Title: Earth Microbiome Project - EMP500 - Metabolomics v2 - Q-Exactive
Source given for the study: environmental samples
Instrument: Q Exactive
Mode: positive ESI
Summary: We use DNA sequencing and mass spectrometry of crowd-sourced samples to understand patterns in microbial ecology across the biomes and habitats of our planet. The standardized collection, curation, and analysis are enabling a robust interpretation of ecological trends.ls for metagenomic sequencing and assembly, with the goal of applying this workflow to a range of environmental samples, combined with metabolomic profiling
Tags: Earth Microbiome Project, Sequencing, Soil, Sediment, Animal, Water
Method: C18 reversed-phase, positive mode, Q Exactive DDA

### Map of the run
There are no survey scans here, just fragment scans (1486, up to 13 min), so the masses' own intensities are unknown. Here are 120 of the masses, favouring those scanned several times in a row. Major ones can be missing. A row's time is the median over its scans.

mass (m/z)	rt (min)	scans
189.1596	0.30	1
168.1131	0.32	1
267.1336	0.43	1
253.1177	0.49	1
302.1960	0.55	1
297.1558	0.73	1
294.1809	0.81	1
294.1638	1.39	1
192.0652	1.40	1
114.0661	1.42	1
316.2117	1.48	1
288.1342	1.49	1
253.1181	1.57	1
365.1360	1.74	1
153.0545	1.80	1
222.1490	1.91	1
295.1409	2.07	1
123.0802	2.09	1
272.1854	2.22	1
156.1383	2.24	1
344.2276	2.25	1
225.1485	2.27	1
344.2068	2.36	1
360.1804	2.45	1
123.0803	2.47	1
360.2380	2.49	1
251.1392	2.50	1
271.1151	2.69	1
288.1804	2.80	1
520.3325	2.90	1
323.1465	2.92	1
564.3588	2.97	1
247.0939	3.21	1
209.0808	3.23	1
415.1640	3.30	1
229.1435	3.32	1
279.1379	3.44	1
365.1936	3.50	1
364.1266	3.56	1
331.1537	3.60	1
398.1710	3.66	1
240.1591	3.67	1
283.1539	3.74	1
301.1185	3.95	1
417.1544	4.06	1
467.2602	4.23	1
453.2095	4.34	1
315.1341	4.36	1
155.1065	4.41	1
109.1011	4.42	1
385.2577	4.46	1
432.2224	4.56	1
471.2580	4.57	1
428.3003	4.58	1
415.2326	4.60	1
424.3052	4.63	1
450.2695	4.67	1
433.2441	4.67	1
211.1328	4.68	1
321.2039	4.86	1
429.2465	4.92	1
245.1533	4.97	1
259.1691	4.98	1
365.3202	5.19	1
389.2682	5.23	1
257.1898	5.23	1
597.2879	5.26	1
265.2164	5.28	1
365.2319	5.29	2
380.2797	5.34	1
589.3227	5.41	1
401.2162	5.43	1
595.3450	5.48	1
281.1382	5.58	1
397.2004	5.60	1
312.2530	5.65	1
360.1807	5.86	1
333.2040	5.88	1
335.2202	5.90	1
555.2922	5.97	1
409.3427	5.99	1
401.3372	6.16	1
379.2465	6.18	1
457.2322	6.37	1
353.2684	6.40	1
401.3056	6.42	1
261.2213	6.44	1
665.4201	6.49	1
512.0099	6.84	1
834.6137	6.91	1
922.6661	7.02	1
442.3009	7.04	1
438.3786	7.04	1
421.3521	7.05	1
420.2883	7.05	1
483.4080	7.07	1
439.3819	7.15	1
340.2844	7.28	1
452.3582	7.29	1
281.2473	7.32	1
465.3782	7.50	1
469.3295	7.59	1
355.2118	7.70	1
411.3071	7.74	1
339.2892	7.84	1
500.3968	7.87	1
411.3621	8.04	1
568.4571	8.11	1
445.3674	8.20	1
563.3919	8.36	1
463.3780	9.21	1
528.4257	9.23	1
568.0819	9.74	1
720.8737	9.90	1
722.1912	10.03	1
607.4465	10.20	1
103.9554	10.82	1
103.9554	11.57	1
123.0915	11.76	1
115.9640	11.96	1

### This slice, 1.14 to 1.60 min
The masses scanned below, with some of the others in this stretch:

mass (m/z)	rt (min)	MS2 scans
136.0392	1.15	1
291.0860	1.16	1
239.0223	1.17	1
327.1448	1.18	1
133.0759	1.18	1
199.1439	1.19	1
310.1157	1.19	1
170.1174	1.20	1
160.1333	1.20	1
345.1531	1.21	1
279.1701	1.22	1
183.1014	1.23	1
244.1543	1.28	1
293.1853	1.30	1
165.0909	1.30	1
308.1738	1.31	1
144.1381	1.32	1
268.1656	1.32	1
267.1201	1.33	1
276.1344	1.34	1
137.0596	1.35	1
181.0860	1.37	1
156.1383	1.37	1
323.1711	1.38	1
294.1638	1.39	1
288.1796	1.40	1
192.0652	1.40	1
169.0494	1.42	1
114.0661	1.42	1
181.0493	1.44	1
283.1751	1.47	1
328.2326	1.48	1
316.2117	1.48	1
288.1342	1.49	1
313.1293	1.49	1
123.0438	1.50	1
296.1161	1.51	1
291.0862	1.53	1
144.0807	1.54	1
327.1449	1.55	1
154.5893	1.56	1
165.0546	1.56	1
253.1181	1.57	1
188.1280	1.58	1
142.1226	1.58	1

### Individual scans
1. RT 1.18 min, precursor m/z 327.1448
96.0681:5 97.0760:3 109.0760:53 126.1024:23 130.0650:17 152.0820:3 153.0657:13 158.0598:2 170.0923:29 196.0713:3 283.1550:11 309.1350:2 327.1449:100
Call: Composition C17H19N4O3+; not identified further. Estimated probability 0.98. Class: Carboxylic acids and derivatives.
Annotated peaks:
97.0760 C5H9N2+
109.0760 C6H9N2+
126.1024 C6H12N3+
130.0650 C9H8N+ (loss of C8H11N3O3)
152.0820 C7H10N3O+ (loss of C10H9NO2)
153.0657 C7H9N2O2+ (loss of C10H10N2O)
158.0598 C10H8NO+ (loss of C7H11N3O2)
170.0923 C7H12N3O2+ (loss of C10H7NO)
196.0713 C8H10N3O3+ (loss of C9H9N)
283.1550 C16H19N4O+ (loss of CO2)
309.1350 C17H17N4O2+ (loss of H2O)
327.1449 precursor

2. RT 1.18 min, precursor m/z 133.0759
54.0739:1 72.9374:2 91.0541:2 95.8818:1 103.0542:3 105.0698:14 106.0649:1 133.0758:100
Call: Composition C8H9N2+; not identified further.

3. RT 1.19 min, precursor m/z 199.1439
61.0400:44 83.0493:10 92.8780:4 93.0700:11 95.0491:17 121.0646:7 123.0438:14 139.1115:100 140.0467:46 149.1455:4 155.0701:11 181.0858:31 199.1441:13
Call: Best ion formula, uncertain: C10H19N2O2+. Estimated probability 0.74.
Ranked candidates:
6-hexyl-1,3-diazinane-2,4-dione, CCCCCCC1CC(=O)NC(=O)N1 as [M+H]+ 0.08
Hexapropymate, C#CCC1(OC(N)=O)CCCCC1 as [M+NH4]+ 0.07
6,6,8-trimethyl-1,3-diazonane-2,4-dione, CC1CNC(=O)NC(=O)CC(C)(C)C1 as [M+H]+ 0.05
none of these 0.80
Annotated peaks:
83.0493 C5H7O+ (loss of C5H12N2O)
93.0700 C7H9+ (loss of C3H10N2O2)
95.0491 C6H7O+ (loss of C4H12N2O)
121.0646 C8H9O+
139.1115 C9H15O+ (loss of CH4N2O)
199.1441 precursor

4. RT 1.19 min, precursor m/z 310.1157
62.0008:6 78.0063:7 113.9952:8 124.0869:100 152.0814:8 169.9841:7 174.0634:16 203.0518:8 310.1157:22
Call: C15H17N3NaO3+; most likely C15H17N3O3 as [M+Na]+. No structure assigned. This ion alone may not settle the call. Estimated probability 0.72.
Annotated peaks:
62.0008 C2HNNa+
124.0869 C6H10N3+ (loss of C9H7NaO3)
152.0814 C7H10N3O+ (loss of C8H7NaO2)
174.0634 C7H9N3NaO+ (loss of C8H8O2)
310.1157 precursor

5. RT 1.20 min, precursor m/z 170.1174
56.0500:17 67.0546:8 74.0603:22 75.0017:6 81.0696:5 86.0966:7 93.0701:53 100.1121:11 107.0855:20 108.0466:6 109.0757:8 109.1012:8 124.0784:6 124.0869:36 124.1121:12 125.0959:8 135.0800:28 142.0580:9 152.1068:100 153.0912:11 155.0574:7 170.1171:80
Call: C9H16NO2+; most likely C9H15NO2 as [M+H]+. No structure assigned. Estimated probability 0.72.
Annotated peaks:
56.0500 C3H6N+ (loss of C6H10O2)
67.0546 C5H7+ (loss of C4H9NO2)
74.0603 C3H8NO+ (loss of C6H8O)
81.0696 C6H9+ (loss of C3H7NO2)
86.0966 C5H12N+ (loss of C4H4O2)
93.0701 C7H9+ (loss of C2H7NO2)
100.1121 C6H14N+ (loss of C3H2O2)
107.0855 C8H11+ (loss of CH5NO2)
109.1012 C8H13+ (loss of CH3NO2)
124.1121 C8H14N+ (loss of CH2O2)
125.0959 C8H13O+ (loss of CH3NO)
135.0800 C9H11O+ (loss of H2O + NH3)
152.1068 C9H14NO+ (loss of H2O)
153.0912 C9H13O2+ (loss of NH3)
170.1171 precursor

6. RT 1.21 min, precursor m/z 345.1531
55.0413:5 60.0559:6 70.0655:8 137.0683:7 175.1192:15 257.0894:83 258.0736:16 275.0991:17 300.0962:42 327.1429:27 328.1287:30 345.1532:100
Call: Best ion formula, uncertain: C15H22N4NaO4+. This ion alone may not settle the call. Estimated probability 0.81.
Annotated peaks:
70.0655 C4H8N+
137.0683 C5H10N2NaO+
175.1192 C6H15N4O2+ (loss of C9H7NaO2)
257.0894 C12H14N2NaO3+ (loss of C3H8N2O)
258.0736 C12H13NNaO4+ (loss of C3H9N3)
300.0962 C13H15N3NaO4+ (loss of C2H7N)
327.1429 C15H20N4NaO3+ (loss of H2O)
345.1532 precursor

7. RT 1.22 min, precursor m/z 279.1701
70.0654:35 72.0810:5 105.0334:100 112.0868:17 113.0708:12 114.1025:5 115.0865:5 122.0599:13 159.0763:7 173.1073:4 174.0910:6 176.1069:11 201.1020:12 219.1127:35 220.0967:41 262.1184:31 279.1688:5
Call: Best ion formula, uncertain: C15H23N2O3+. Estimated probability 0.53.
Annotated peaks:
70.0654 C4H8N+
72.0810 C4H10N+
105.0334 C7H5O+ (loss of C8H18N2O2)
113.0708 C5H9N2O+ (loss of C10H14O2)
115.0865 C5H11N2O+ (loss of C10H12O2)
122.0599 C7H8NO+ (loss of C8H15NO2)
159.0763 C6H11N2O3+ (loss of C9H12)
173.1073 C11H13N2+ (loss of C4H10O3)
174.0910 C11H12NO+ (loss of C4H11NO2)
176.1069 C11H14NO+ (loss of C4H9NO2)
201.1020 C12H13N2O+
219.1127 C12H15N2O2+ (loss of C3H8O)
220.0967 C12H14NO3+ (loss of C3H9N)
279.1688 precursor

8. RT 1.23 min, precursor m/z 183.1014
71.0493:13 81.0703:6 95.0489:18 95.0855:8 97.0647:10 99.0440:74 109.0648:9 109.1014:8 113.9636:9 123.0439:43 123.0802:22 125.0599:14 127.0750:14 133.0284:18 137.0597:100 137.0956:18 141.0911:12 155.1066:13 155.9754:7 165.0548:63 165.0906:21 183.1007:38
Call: C10H15O3+; most likely C10H14O3 as [M+H]+. No structure assigned. Estimated probability 0.83.
Annotated peaks:
71.0493 C4H7O+ (loss of C6H8O2)
81.0703 C6H9+ (loss of C4H6O3)
95.0489 C6H7O+ (loss of C4H8O2)
95.0855 C7H11+ (loss of C3H4O3)
97.0647 C6H9O+ (loss of C4H6O2)
99.0440 C5H7O2+ (loss of C5H8O)
109.0648 C7H9O+ (loss of C3H6O2)
109.1014 C8H13+ (loss of C2H2O3)
123.0439 C7H7O2+ (loss of C3H8O)
123.0802 C8H11O+ (loss of C2H4O2)
125.0599 C7H9O2+ (loss of C3H6O)
127.0750 C7H11O2+ (loss of C3H4O)
137.0597 C8H9O2+ (loss of C2H6O)
137.0956 C9H13O+ (loss of CH2O2)
141.0911 C8H13O2+ (loss of C2H2O)
155.1066 C9H15O2+ (loss of CO)
165.0906 C10H13O2+ (loss of H2O)
183.1007 precursor

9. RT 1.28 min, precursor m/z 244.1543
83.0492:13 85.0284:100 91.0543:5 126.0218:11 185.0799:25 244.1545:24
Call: Composition C12H22NO4+; not identified further. Estimated probability 1.00. Class: Fatty Acyls.
Annotated peaks:
83.0492 C5H7O+ (loss of C7H15NO3)
85.0284 C4H5O2+ (loss of C8H17NO2)
91.0543 C7H7+
185.0799 C9H13O4+ (loss of C3H9N)
244.1545 precursor

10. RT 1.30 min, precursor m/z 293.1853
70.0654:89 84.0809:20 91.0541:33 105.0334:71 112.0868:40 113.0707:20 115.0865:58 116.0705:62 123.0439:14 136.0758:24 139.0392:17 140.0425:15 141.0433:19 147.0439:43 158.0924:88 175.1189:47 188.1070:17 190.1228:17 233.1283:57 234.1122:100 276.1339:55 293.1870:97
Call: Best ion formula, uncertain: C16H25N2O3+. This scan alone may not settle the call. Estimated probability 0.83.
Annotated peaks:
70.0654 C4H8N+
84.0809 C5H10N+
91.0541 C7H7+
105.0334 C7H5O+ (loss of C9H20N2O2)
113.0707 C5H9N2O+ (loss of C11H16O2)
115.0865 C5H11N2O+ (loss of C11H14O2)
116.0705 C5H10NO2+ (loss of C11H15NO)
123.0439 C7H7O2+ (loss of C9H18N2O)
136.0758 C8H10NO+ (loss of C8H15NO2)
139.0392 C7H7O3+ (loss of C9H18N2)
147.0439 C9H7O2+ (loss of C7H18N2O)
188.1070 C12H14NO+ (loss of C4H11NO2)
190.1228 C12H16NO+ (loss of C4H9NO2)
233.1283 C13H17N2O2+ (loss of C3H8O)
234.1122 C13H16NO3+ (loss of C3H9N)
293.1870 precursor

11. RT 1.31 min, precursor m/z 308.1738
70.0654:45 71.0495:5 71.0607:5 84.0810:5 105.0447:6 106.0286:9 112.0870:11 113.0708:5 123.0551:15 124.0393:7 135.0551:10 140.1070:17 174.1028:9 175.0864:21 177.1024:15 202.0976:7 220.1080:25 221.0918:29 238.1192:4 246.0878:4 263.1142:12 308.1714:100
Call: Low-mass fragments fit 174.1028 C10H12N3+, 140.1070 C8H14NO+, 123.0551 C6H7N2O+, 113.0708 C5H9N2O+, 112.0870 C5H10N3+, 105.0447 C6H5N2+, 84.0810 C5H10N+, 71.0607 C3H7N2+, 71.0495 C4H7O+, 70.0654 C4H8N+. Formula: undetermined. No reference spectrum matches.

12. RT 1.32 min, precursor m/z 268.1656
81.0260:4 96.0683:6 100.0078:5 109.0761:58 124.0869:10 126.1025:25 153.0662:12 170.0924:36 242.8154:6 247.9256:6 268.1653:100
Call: C13H22N3O3+; most likely C13H21N3O3 as [M+H]+. No structure assigned. Estimated probability 0.97. Class: Carboxylic acids and derivatives.
Ranked candidates for C13H21N3O3 [M+H]+:
CCCCCC(=O)NC(Cc1cncn1C)C(=O)O (in silico) 0.22
none of these 0.78
Annotated peaks:
109.0761 C6H9N2+ (loss of C7H13NO3)
124.0869 C6H10N3+ (loss of C7H12O3)
126.1025 C6H12N3+ (loss of C7H10O3)
153.0662 C7H9N2O2+ (loss of C6H13NO)
170.0924 C7H12N3O2+ (loss of C6H10O)
268.1653 precursor

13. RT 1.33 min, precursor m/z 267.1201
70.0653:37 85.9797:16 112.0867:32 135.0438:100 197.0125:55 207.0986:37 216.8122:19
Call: Losses from the precursor: C2H4O2 to 207.0986. Low-mass fragments fit 112.0867 C5H10N3+, 70.0653 C4H8N+. Formula: undetermined. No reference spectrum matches.

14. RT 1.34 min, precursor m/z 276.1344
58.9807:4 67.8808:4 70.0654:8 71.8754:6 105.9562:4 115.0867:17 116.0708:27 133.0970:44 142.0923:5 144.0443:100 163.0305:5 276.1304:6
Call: Tentatively COCC(=O)NCCNC(=O)c1c[nH]c2ccccc12 (C14H17N3O3, [M+H]+). Estimated probability 0.59.
Ranked candidates for C14H17N3O3 [M+H]+:
COCC(=O)NCCNC(=O)c1c[nH]c2ccccc12 0.59
none of these 0.41
Annotated peaks:
70.0654 C4H8N+
115.0867 C5H11N2O+ (loss of C9H7NO2)
116.0708 C5H10NO2+ (loss of C9H8N2O)
133.0970 C5H13N2O2+ (loss of C9H5NO)
144.0443 C9H6NO+ (loss of C5H12N2O2)

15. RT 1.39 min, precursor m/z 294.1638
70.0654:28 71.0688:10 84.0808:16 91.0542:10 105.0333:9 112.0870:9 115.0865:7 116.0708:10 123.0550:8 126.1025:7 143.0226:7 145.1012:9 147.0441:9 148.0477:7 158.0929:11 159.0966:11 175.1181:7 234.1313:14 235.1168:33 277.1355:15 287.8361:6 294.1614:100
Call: Low-mass fragments fit 145.1012 C11H13+, 126.1025 C6H12N3+, 123.0550 C6H7N2O+, 115.0865 C5H11N2O+, 112.0870 C5H10N3+, 91.0542 C7H7+, 84.0808 C5H10N+, 70.0654 C4H8N+. Formula: undetermined. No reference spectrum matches.

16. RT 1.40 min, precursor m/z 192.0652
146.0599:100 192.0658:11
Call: 5-hydroxyindole-3-acetic acid, O=C(O)Cc1c[nH]c2ccc(O)cc12; C10H9NO3, [M+H]+. No standard was run. Estimated probability 0.96. Class: Indoles and derivatives.
Ranked candidates for C10H9NO3 [M+H]+:
5-hydroxyindole-3-acetic acid, O=C(O)Cc1c[nH]c2ccc(O)cc12 0.96
none of these 0.04
Annotated peaks:
146.0599 C9H8NO+ (loss of CH2O2)
192.0658 precursor

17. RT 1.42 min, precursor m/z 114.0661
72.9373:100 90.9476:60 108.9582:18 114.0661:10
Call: Best ion formula, uncertain: C4H8N3O+. This spectrum alone may not be enough to confirm it. Much of the strong signal is not assigned to this ion.

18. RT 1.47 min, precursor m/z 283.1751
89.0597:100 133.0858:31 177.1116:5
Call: Composition C12H27O7+; not identified further. Estimated probability 1.00. Class: Organooxygen compounds.
Annotated peaks:
89.0597 C4H9O2+ (loss of C8H18O5)
133.0858 C6H13O3+ (loss of C6H14O4)
177.1116 C8H17O4+ (loss of C4H10O3)

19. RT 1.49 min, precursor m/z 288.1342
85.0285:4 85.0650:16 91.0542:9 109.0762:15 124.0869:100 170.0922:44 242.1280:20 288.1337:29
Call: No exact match. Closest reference: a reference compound, O=C(Cc1ccccc1)NC(Cc1cnc[nH]1)C(=O)O ([M+H]+ 274.1186), shifted by +14.0157 (+CH2). (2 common, 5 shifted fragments) Ion C15H18N3O3+, neutral C15H17N3O3. Most simply one more CH2 (methylated form or homolog), position undetermined. The formula is firmer than the structure.
Annotated peaks:
91.0542 C7H7+ (loss of C8H11N3O3)
109.0762 C6H9N2+ (loss of C9H9NO3)
124.0869 C6H10N3+ (loss of C9H8O3)
170.0922 C7H12N3O2+ (loss of C8H6O)
242.1280 C14H16N3O+ (loss of CH2O2)
288.1337 precursor

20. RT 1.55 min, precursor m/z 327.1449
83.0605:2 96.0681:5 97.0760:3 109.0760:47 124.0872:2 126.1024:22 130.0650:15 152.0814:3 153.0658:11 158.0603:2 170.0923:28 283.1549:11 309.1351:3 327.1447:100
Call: C17H19N4O3+; most likely C17H18N4O3 as [M+H]+. No structure assigned. Estimated probability 0.97. Class: Carboxylic acids and derivatives.
Ranked candidates for C17H18N4O3 [M+H]+:
Cn1cncc1CC(NC(=O)Cc1c[nH]c2ccccc12)C(=O)O (in silico) 0.21
none of these 0.79
Annotated peaks:
83.0605 C4H7N2+
97.0760 C5H9N2+
109.0760 C6H9N2+
124.0872 C6H10N3+
126.1024 C6H12N3+
130.0650 C9H8N+ (loss of C8H11N3O3)
152.0814 C7H10N3O+ (loss of C10H9NO2)
153.0658 C7H9N2O2+ (loss of C10H10N2O)
158.0603 C10H8NO+ (loss of C7H11N3O2)
170.0923 C7H12N3O2+ (loss of C10H7NO)
283.1549 C16H19N4O+ (loss of CO2)
309.1351 C17H17N4O2+ (loss of H2O)
327.1447 precursor

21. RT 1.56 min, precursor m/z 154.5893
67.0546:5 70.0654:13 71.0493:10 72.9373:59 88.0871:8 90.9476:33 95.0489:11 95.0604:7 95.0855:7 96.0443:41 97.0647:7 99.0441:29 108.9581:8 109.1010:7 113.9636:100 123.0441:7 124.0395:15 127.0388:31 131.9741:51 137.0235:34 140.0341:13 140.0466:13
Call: Formula: undetermined. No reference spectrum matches.

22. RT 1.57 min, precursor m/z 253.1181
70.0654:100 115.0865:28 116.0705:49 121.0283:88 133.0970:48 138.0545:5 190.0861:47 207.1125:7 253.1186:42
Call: C12H17N2O4+; most likely C12H16N2O4 as [M+H]+. No structure assigned. Estimated probability 0.99. Class: Carboxylic acids and derivatives.
Ranked candidates for C12H16N2O4 [M+H]+:
NC(CCCNC(=O)c1ccccc1O)C(=O)O (in silico) 0.22
none of these 0.78
Annotated peaks:
70.0654 C4H8N+ (loss of C8H9NO4)
115.0865 C5H11N2O+ (loss of C7H6O3)
116.0705 C5H10NO2+ (loss of C7H7NO2)
121.0283 C7H5O2+ (loss of C5H12N2O2)
133.0970 C5H13N2O2+ (loss of C7H4O2)
138.0545 C7H8NO2+ (loss of C5H9NO2)
190.0861 C11H12NO2+ (loss of CH5NO2)
207.1125 C11H15N2O2+ (loss of CH2O2)
253.1186 precursor

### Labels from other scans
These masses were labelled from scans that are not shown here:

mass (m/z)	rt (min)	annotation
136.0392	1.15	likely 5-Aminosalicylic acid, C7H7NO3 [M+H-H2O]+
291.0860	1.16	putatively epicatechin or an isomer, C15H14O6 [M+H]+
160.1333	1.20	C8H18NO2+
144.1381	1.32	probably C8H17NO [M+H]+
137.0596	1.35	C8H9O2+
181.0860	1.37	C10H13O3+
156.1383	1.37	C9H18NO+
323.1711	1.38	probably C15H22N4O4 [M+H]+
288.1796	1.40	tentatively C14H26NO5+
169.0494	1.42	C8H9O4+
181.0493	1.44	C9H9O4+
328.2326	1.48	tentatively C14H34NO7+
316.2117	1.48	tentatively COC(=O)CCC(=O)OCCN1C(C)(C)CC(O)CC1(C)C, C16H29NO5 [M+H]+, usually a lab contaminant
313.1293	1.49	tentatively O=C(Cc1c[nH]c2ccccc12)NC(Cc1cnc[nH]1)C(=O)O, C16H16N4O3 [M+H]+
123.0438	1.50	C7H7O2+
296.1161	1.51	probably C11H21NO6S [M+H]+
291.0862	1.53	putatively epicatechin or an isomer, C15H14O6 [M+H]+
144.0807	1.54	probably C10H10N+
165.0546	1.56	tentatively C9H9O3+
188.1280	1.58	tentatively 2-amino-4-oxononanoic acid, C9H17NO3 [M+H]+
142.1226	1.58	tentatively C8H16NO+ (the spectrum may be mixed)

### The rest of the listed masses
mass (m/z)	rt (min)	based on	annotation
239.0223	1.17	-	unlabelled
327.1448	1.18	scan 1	C17H19N4O3+
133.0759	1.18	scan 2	probably C8H9N2+
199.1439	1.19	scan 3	tentatively C10H19N2O2+
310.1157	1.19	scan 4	probably C15H17N3O3 [M+Na]+
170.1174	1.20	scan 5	probably C9H15NO2 [M+H]+
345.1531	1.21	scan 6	tentatively C15H22N4NaO4+
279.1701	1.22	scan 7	tentatively C15H23N2O3+
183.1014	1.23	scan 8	probably C10H14O3 [M+H]+
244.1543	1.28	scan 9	C12H22NO4+
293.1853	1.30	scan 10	tentatively C16H25N2O3+
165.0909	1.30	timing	probably [M+H-H2O]+ of the molecule that gives 183.1014 (C10H14O3)
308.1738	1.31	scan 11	unlabelled
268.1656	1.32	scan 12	probably C13H21N3O3 [M+H]+
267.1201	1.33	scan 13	unlabelled
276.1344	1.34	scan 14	tentatively COCC(=O)NCCNC(=O)c1c[nH]c2ccccc12, C14H17N3O3 [M+H]+
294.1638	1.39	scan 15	unlabelled
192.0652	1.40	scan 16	5-hydroxyindole-3-acetic acid, C10H9NO3 [M+H]+
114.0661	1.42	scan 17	tentatively C4H8N3O+ (the spectrum may be mixed)
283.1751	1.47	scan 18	C12H27O7+
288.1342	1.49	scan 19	probably C15H17N3O3 [M+H]+
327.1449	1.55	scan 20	probably C17H18N4O3 [M+H]+
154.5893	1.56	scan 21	unlabelled
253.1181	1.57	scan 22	probably C12H16N2O4 [M+H]+

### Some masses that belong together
- At 1.23 min, 2 masses probably come from one molecule, C10H14O3: 183.1014 [M+H]+ and 165.0909 [M+H-H2O]+.